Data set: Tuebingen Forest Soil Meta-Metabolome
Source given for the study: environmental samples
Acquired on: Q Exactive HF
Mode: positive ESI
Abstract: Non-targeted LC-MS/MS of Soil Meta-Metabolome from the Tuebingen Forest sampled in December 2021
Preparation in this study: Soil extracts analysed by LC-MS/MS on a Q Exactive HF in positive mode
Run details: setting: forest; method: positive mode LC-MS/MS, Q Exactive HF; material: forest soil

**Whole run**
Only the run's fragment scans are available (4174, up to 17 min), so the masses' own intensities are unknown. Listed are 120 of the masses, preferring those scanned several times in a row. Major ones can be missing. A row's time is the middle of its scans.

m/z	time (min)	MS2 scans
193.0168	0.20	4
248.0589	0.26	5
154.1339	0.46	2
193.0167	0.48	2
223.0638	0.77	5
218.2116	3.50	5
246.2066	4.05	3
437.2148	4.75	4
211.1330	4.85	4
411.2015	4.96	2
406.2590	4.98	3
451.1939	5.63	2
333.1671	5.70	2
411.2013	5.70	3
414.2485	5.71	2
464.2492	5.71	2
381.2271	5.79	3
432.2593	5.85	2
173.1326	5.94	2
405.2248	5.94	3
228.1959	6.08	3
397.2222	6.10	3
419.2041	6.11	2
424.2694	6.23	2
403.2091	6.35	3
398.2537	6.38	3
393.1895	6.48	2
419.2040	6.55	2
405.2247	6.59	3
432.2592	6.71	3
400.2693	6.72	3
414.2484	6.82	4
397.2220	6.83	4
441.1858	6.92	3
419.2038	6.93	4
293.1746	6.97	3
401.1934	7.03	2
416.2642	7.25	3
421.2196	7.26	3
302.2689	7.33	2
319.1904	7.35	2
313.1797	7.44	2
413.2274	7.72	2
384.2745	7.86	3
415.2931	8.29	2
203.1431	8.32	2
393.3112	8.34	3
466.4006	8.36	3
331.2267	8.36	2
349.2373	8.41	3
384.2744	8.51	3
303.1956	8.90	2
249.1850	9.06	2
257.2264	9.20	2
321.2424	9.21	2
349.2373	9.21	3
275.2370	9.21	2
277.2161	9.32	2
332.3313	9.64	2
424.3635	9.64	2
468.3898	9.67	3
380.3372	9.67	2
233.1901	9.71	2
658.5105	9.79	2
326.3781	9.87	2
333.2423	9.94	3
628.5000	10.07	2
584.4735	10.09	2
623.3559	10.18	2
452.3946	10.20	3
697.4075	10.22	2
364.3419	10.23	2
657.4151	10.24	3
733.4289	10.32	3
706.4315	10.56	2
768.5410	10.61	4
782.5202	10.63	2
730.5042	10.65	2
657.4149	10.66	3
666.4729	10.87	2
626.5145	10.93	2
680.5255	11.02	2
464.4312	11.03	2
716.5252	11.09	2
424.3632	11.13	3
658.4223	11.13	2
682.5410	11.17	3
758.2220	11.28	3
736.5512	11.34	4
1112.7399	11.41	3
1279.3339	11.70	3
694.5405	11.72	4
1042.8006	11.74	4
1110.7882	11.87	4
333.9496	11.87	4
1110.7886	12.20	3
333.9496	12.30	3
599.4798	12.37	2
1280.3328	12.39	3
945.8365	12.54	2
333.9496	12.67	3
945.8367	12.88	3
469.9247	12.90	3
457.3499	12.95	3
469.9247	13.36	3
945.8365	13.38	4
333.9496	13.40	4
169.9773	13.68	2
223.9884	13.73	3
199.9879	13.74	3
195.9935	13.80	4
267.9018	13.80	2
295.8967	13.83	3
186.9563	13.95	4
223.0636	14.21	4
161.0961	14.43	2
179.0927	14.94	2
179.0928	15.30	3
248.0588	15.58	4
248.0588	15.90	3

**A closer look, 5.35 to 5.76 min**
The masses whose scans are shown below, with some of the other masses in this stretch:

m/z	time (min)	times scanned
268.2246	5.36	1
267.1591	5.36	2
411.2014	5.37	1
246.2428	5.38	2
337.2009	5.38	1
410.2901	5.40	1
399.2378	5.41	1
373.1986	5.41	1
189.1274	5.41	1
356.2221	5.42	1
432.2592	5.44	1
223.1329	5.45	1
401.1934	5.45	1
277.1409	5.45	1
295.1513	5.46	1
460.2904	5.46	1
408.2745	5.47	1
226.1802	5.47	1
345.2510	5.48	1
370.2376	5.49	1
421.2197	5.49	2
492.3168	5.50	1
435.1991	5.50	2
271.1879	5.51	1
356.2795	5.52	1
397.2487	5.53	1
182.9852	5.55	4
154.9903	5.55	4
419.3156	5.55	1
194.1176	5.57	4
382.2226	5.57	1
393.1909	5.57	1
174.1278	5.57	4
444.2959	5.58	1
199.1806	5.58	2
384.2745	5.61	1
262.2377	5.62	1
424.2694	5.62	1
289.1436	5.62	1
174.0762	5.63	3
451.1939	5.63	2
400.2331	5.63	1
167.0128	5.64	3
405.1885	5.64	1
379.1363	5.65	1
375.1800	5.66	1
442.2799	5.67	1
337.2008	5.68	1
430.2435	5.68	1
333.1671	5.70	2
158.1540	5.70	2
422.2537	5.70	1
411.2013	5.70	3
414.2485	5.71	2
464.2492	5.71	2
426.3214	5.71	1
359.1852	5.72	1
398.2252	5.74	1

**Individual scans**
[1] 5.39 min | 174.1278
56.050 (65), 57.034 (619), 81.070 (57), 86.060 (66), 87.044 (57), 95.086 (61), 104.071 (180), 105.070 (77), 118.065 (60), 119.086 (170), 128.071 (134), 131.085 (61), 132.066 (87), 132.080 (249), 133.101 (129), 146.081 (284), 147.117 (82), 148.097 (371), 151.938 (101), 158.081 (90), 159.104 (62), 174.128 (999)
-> Mass differences fit HCN to 147.117, C3H6 to 132.080. Peaks explained: 147.117 C11H15+, 132.080 C9H10N+, 119.086 C9H11+. Best ion formula, uncertain: C12H16N+.

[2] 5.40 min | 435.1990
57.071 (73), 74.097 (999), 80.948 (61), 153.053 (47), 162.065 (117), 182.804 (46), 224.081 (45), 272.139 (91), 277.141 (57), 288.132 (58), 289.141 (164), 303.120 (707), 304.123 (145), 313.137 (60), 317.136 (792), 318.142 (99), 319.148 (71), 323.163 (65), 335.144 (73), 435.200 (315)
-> Best ion formula, uncertain: C21H32NaO8+. Another ion of the same compound would help confirm this.

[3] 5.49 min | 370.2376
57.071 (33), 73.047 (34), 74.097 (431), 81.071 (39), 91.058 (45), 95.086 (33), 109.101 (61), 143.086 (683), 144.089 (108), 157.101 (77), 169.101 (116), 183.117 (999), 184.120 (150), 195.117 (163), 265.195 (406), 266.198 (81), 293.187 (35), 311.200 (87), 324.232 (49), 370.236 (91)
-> C23H32NO3+; most likely C23H31NO3 as [M+H]+. No structure assigned. Estimated probability 0.84.

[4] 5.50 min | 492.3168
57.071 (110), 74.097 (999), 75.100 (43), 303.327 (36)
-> Low-mass fragments fit 74.097 C4H12N+. Candidate ion formulas, none certain: C24H46NO9+ 0.31. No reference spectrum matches.

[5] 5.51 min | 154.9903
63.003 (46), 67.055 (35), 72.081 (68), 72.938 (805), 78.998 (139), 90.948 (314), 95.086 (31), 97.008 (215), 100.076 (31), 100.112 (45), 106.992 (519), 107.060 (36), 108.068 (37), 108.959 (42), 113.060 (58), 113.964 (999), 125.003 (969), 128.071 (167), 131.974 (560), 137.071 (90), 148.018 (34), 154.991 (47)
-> Reads as iron adduct ion (FeC4H7N2O+). Estimated probability 0.90.

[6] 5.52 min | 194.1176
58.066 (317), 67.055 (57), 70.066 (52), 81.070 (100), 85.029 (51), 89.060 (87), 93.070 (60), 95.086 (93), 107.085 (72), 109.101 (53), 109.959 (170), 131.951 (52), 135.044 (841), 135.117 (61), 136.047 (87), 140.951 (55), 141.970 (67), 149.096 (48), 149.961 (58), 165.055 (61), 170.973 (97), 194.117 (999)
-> Mass differences fit C3H9N to 135.044. Peaks explained: 135.117 C10H15+, 135.044 C8H7O2+, 107.085 C8H11+, 95.086 C7H11+, 81.070 C6H9+, 58.066 C3H8N+. C11H16NO2+; most likely C11H15NO2 as [M+H]+. No structure assigned. Estimated probability 0.80.

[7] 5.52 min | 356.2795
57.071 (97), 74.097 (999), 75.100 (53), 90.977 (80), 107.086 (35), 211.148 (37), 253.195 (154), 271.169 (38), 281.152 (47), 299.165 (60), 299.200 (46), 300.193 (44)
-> Fragment formulas: 253.195 C19H25+, 74.097 C4H12N+, 57.071 C4H9+. The ion is C20H38NO4+. Estimated probability 0.96.

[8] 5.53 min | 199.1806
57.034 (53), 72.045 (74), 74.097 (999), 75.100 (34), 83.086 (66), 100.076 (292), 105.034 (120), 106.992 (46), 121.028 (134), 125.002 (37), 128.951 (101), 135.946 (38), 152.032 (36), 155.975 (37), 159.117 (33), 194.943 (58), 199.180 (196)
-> Assigned ions: 100.076 C5H10NO+, 83.086 C6H11+, 74.097 C4H12N+, 72.045 C3H6NO+, 57.034 C3H5O+. C11H23N2O+; most likely C11H22N2O as [M+H]+. No structure assigned. Estimated probability 0.90. Class: Organic carbonic acids and derivatives.
Chance of each structure for C11H22N2O [M+H]+: 3-cyclohexyl-1,1-diethylurea, CCN(CC)C(=O)NC1CCCCC1 20% | something else 80%

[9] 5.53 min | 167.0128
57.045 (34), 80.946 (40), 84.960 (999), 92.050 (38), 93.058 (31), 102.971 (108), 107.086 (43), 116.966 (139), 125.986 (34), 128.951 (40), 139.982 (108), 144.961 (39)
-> Likely inorganic or metal-containing ion. This scan alone may not settle the call. Estimated probability 0.78.

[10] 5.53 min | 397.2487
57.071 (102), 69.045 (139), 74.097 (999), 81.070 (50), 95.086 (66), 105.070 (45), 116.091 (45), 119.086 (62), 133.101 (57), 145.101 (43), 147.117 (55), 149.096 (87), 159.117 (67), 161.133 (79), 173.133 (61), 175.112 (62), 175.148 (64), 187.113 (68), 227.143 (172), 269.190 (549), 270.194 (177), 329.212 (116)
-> Fragments: 269.190 C19H25O+, 227.143 C16H19O+, 74.097 C4H12N+. Best ion formula, uncertain: C24H33N2O3+. Estimated probability 0.60.

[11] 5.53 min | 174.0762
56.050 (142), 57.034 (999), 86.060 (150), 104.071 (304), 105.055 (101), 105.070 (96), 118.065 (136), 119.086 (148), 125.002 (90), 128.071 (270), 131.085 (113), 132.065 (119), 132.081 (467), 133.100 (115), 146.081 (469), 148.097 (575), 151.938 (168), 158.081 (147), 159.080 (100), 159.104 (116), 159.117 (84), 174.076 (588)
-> Fragment formulas: 146.081 C6H12NO3+, 128.071 C6H10NO2+, 104.071 C4H10NO2+, 57.034 C3H5O+. The ion is C7H12NO4+. Estimated probability 0.98.

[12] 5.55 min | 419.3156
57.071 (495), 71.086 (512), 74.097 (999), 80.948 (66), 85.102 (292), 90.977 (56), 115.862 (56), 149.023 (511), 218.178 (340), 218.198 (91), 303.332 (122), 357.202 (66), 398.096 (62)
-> C26H43O4+; most likely C26H42O4 as [M+H]+. No structure assigned. Estimated probability 0.98.

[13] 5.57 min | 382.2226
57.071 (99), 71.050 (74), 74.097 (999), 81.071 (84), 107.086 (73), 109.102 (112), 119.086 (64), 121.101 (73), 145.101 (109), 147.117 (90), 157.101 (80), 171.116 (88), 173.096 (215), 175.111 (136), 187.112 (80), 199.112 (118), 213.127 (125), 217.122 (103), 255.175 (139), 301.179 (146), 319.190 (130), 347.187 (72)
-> Peaks explained: 301.179 C19H25O3+, 255.175 C18H23O+, 175.111 C12H15O+, 173.096 C12H13O+. Best ion formula, uncertain: C20H32NO6+. Estimated probability 0.88.

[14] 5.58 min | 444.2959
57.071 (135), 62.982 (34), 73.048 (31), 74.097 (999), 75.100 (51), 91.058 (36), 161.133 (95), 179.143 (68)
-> Candidate ion formulas, none certain: C23H42NO7+ 0.62. Assuming C23H42NO7+: assigned product ions: 179.143 C12H19O+, 161.133 C12H17+, 57.071 C4H9+. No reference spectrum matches.

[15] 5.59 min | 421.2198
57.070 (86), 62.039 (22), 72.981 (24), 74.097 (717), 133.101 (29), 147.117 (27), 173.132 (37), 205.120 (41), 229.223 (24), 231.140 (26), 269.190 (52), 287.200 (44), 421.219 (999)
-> Best ion formula, uncertain: C21H34NaO7+. Another ion of the same compound would help confirm this.

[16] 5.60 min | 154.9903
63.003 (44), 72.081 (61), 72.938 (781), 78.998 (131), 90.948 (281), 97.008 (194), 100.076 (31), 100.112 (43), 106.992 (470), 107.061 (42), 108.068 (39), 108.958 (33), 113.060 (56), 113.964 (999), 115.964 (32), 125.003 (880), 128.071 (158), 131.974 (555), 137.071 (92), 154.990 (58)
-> Reads as iron adduct ion (FeC4H7N2O+). Estimated probability 0.90.

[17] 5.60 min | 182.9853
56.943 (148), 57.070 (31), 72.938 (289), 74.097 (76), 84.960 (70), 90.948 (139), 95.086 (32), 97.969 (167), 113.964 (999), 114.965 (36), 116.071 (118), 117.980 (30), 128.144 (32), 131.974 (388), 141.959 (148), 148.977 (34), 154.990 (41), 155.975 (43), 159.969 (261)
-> Likely inorganic or metal-containing ion. Estimated probability 0.80.

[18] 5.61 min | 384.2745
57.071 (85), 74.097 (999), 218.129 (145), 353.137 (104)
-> Low-mass fragments fit 74.097 C4H12N+. Candidate ion formulas, none certain: C21H38NO5+ 0.33. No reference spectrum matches.

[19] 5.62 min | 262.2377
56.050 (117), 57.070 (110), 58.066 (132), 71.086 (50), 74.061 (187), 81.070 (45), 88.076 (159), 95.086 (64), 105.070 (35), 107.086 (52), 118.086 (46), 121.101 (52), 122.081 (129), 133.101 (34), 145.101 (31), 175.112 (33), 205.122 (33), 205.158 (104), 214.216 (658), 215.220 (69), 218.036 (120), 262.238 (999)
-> Assigned product ions: 214.216 C13H28NO+, 88.076 C4H10NO+, 74.061 C3H8NO+, 58.066 C3H8N+. Tentatively N,N-bis(2-hydroxyethyl)decan-1-amine oxide, CCCCCCCCCC[N+]([O-])(CCO)CCO or a related isomer (C14H31NO3, [M+H]+). Estimated probability 0.61.

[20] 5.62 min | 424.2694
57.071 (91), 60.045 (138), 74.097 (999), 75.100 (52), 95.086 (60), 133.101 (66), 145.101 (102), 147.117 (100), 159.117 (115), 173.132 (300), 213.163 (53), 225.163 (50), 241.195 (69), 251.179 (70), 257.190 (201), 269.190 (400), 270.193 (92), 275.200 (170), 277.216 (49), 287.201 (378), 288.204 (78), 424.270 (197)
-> Assigned ions: 287.201 C19H27O2+, 173.132 C13H17+. Best ion formula, uncertain: C23H38NO6+. Estimated probability 0.84.

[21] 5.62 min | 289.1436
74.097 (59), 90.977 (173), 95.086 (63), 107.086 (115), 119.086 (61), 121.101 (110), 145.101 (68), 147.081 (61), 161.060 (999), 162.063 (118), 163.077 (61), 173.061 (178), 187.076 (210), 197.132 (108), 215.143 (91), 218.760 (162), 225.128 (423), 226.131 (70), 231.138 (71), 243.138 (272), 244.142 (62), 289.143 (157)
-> Mass differences fit CH2O2 to 243.138, CH2O2 + H2O to 225.128. Fragments: 243.138 C16H19O2+, 225.128 C16H17O+, 187.076 C12H11O2+, 173.061 C11H9O2+, 161.060 C10H9O2+, 107.086 C8H11+. Tentatively CC1(C(=O)O)CCCC2(C)c3ccc(O)cc3C(=O)CC12 (C17H20O4, [M+H]+). Estimated probability 0.63.
Chance of each structure for C17H20O4 [M+H]+: CC1(C(=O)O)CCCC2(C)c3ccc(O)cc3C(=O)CC12 63% | CC1(C(=O)O)CCCC2(C)c3cc(O)ccc3C(=O)CC12 (in silico) 3% | something else 34%

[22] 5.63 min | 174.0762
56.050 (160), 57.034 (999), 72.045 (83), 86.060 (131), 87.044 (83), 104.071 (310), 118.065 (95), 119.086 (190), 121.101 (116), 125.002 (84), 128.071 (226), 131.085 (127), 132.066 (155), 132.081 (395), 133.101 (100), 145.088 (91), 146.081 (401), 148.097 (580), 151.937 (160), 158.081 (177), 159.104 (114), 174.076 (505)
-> Assigned ions: 146.081 C6H12NO3+, 128.071 C6H10NO2+, 104.071 C4H10NO2+, 57.034 C3H5O+. The ion is C7H12NO4+. Estimated probability 0.98.

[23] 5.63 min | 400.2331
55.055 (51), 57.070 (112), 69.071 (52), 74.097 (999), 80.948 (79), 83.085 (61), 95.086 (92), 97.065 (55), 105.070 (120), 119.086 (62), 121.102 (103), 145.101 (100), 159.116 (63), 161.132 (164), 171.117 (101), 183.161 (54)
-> Fragment formulas: 161.132 C12H17+, 105.070 C8H9+, 74.097 C4H12N+. Best ion formula, uncertain: C20H34NO7+. Estimated probability 0.63.

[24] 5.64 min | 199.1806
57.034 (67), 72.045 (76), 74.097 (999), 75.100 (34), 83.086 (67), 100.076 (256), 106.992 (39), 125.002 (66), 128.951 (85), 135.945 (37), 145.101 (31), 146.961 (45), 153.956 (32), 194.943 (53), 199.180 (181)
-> Fragment formulas: 100.076 C5H10NO+, 74.097 C4H12N+. C11H23N2O+; most likely C11H22N2O as [M+H]+. No structure assigned. Estimated probability 0.97. Class: Organic carbonic acids and derivatives.
Chance of each structure for C11H22N2O [M+H]+: 3-cyclohexyl-1,1-diethylurea, CCN(CC)C(=O)NC1CCCCC1 45% | something else 55%

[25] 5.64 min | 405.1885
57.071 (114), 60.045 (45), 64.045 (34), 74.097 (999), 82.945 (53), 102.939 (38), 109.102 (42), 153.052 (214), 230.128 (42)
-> Best ion formula, uncertain: C20H30NaO7+. This scan alone may not settle the call. Much of the strong signal is not assigned to this ion.

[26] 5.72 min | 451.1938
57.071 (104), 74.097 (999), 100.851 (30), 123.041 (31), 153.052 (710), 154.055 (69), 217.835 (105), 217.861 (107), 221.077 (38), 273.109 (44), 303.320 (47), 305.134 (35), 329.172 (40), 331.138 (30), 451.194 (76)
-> Low-mass fragments fit 74.097 C4H12N+. Formula: undetermined. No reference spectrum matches.

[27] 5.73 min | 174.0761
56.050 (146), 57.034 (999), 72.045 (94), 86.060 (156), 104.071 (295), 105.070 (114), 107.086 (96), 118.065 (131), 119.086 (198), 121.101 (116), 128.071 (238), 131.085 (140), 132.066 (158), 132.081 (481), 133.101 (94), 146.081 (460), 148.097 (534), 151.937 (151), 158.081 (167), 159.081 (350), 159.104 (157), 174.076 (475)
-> Mass differences fit CO to 146.081, C2H2O to 132.066, CH2O2 to 128.071. Assigned product ions: 146.081 C6H12NO3+, 128.071 C6H10NO2+, 104.071 C4H10NO2+, 57.034 C3H5O+. The ion is C7H12NO4+.

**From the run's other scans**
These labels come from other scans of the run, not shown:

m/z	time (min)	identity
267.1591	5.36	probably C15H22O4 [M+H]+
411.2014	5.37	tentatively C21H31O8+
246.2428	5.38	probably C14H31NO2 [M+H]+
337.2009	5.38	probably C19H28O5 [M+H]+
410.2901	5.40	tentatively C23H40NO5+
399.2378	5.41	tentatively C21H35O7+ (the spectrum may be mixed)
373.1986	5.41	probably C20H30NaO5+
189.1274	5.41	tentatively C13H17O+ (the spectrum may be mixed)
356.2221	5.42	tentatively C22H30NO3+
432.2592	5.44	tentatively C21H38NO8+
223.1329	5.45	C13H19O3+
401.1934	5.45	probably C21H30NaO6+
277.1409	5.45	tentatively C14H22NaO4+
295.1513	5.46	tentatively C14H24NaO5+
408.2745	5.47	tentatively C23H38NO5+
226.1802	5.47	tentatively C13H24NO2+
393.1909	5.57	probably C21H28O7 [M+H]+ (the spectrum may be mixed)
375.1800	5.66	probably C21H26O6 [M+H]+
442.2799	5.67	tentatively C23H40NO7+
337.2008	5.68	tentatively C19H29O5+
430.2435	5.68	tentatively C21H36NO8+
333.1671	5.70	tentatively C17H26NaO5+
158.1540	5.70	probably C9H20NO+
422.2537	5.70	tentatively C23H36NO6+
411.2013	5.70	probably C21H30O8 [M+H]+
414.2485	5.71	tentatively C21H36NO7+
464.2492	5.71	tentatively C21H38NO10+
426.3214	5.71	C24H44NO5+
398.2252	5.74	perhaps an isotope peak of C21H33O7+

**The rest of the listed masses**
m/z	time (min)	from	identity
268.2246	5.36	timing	probably [M+Na]+ of the molecule that gives 246.2428 (C14H31NO2)
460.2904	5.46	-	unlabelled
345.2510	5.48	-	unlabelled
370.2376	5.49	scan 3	probably C23H31NO3 [M+H]+
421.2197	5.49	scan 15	tentatively C21H34NaO7+
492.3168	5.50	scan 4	unlabelled
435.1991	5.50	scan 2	tentatively C21H32NaO8+
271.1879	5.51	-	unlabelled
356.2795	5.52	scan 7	C20H38NO4+
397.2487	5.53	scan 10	tentatively C24H33N2O3+
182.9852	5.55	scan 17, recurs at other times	probably an inorganic or metal-containing ion (perhaps background, or a peak's tail)
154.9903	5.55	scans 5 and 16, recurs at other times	probably an iron adduct ion (perhaps background, or a peak's tail)
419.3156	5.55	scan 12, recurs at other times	probably C26H42O4 [M+H]+ (perhaps background, or a peak's tail)
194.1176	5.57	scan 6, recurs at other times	probably C11H15NO2 [M+H]+ (perhaps background, or a peak's tail)
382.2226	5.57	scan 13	tentatively C20H32NO6+
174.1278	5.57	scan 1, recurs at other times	tentatively C12H16N+ (perhaps background, or a peak's tail)
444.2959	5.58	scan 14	unlabelled
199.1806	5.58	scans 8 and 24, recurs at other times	probably C11H22N2O [M+H]+ (perhaps background, or a peak's tail)
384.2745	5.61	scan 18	unlabelled
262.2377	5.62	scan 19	tentatively N,N-bis(2-hydroxyethyl)decan-1-amine oxide or an isomer, C14H31NO3 [M+H]+, usually a lab contaminant
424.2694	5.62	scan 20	tentatively C23H38NO6+
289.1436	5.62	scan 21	tentatively CC1(C(=O)O)CCCC2(C)c3ccc(O)cc3C(=O)CC12, C17H20O4 [M+H]+
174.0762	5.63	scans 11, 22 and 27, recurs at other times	C7H12NO4+ (perhaps background, or a peak's tail)
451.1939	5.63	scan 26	unlabelled
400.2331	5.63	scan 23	tentatively C20H34NO7+
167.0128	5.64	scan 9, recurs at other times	probably an inorganic or metal-containing ion (perhaps background, or a peak's tail)
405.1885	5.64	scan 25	tentatively C20H30NaO7+ (the spectrum may be mixed)
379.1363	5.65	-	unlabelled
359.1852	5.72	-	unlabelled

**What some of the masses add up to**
- At 5.38 min, 2 masses probably come from one molecule, C14H31NO2: 246.2428 [M+H]+ and 268.2246 [M+Na]+.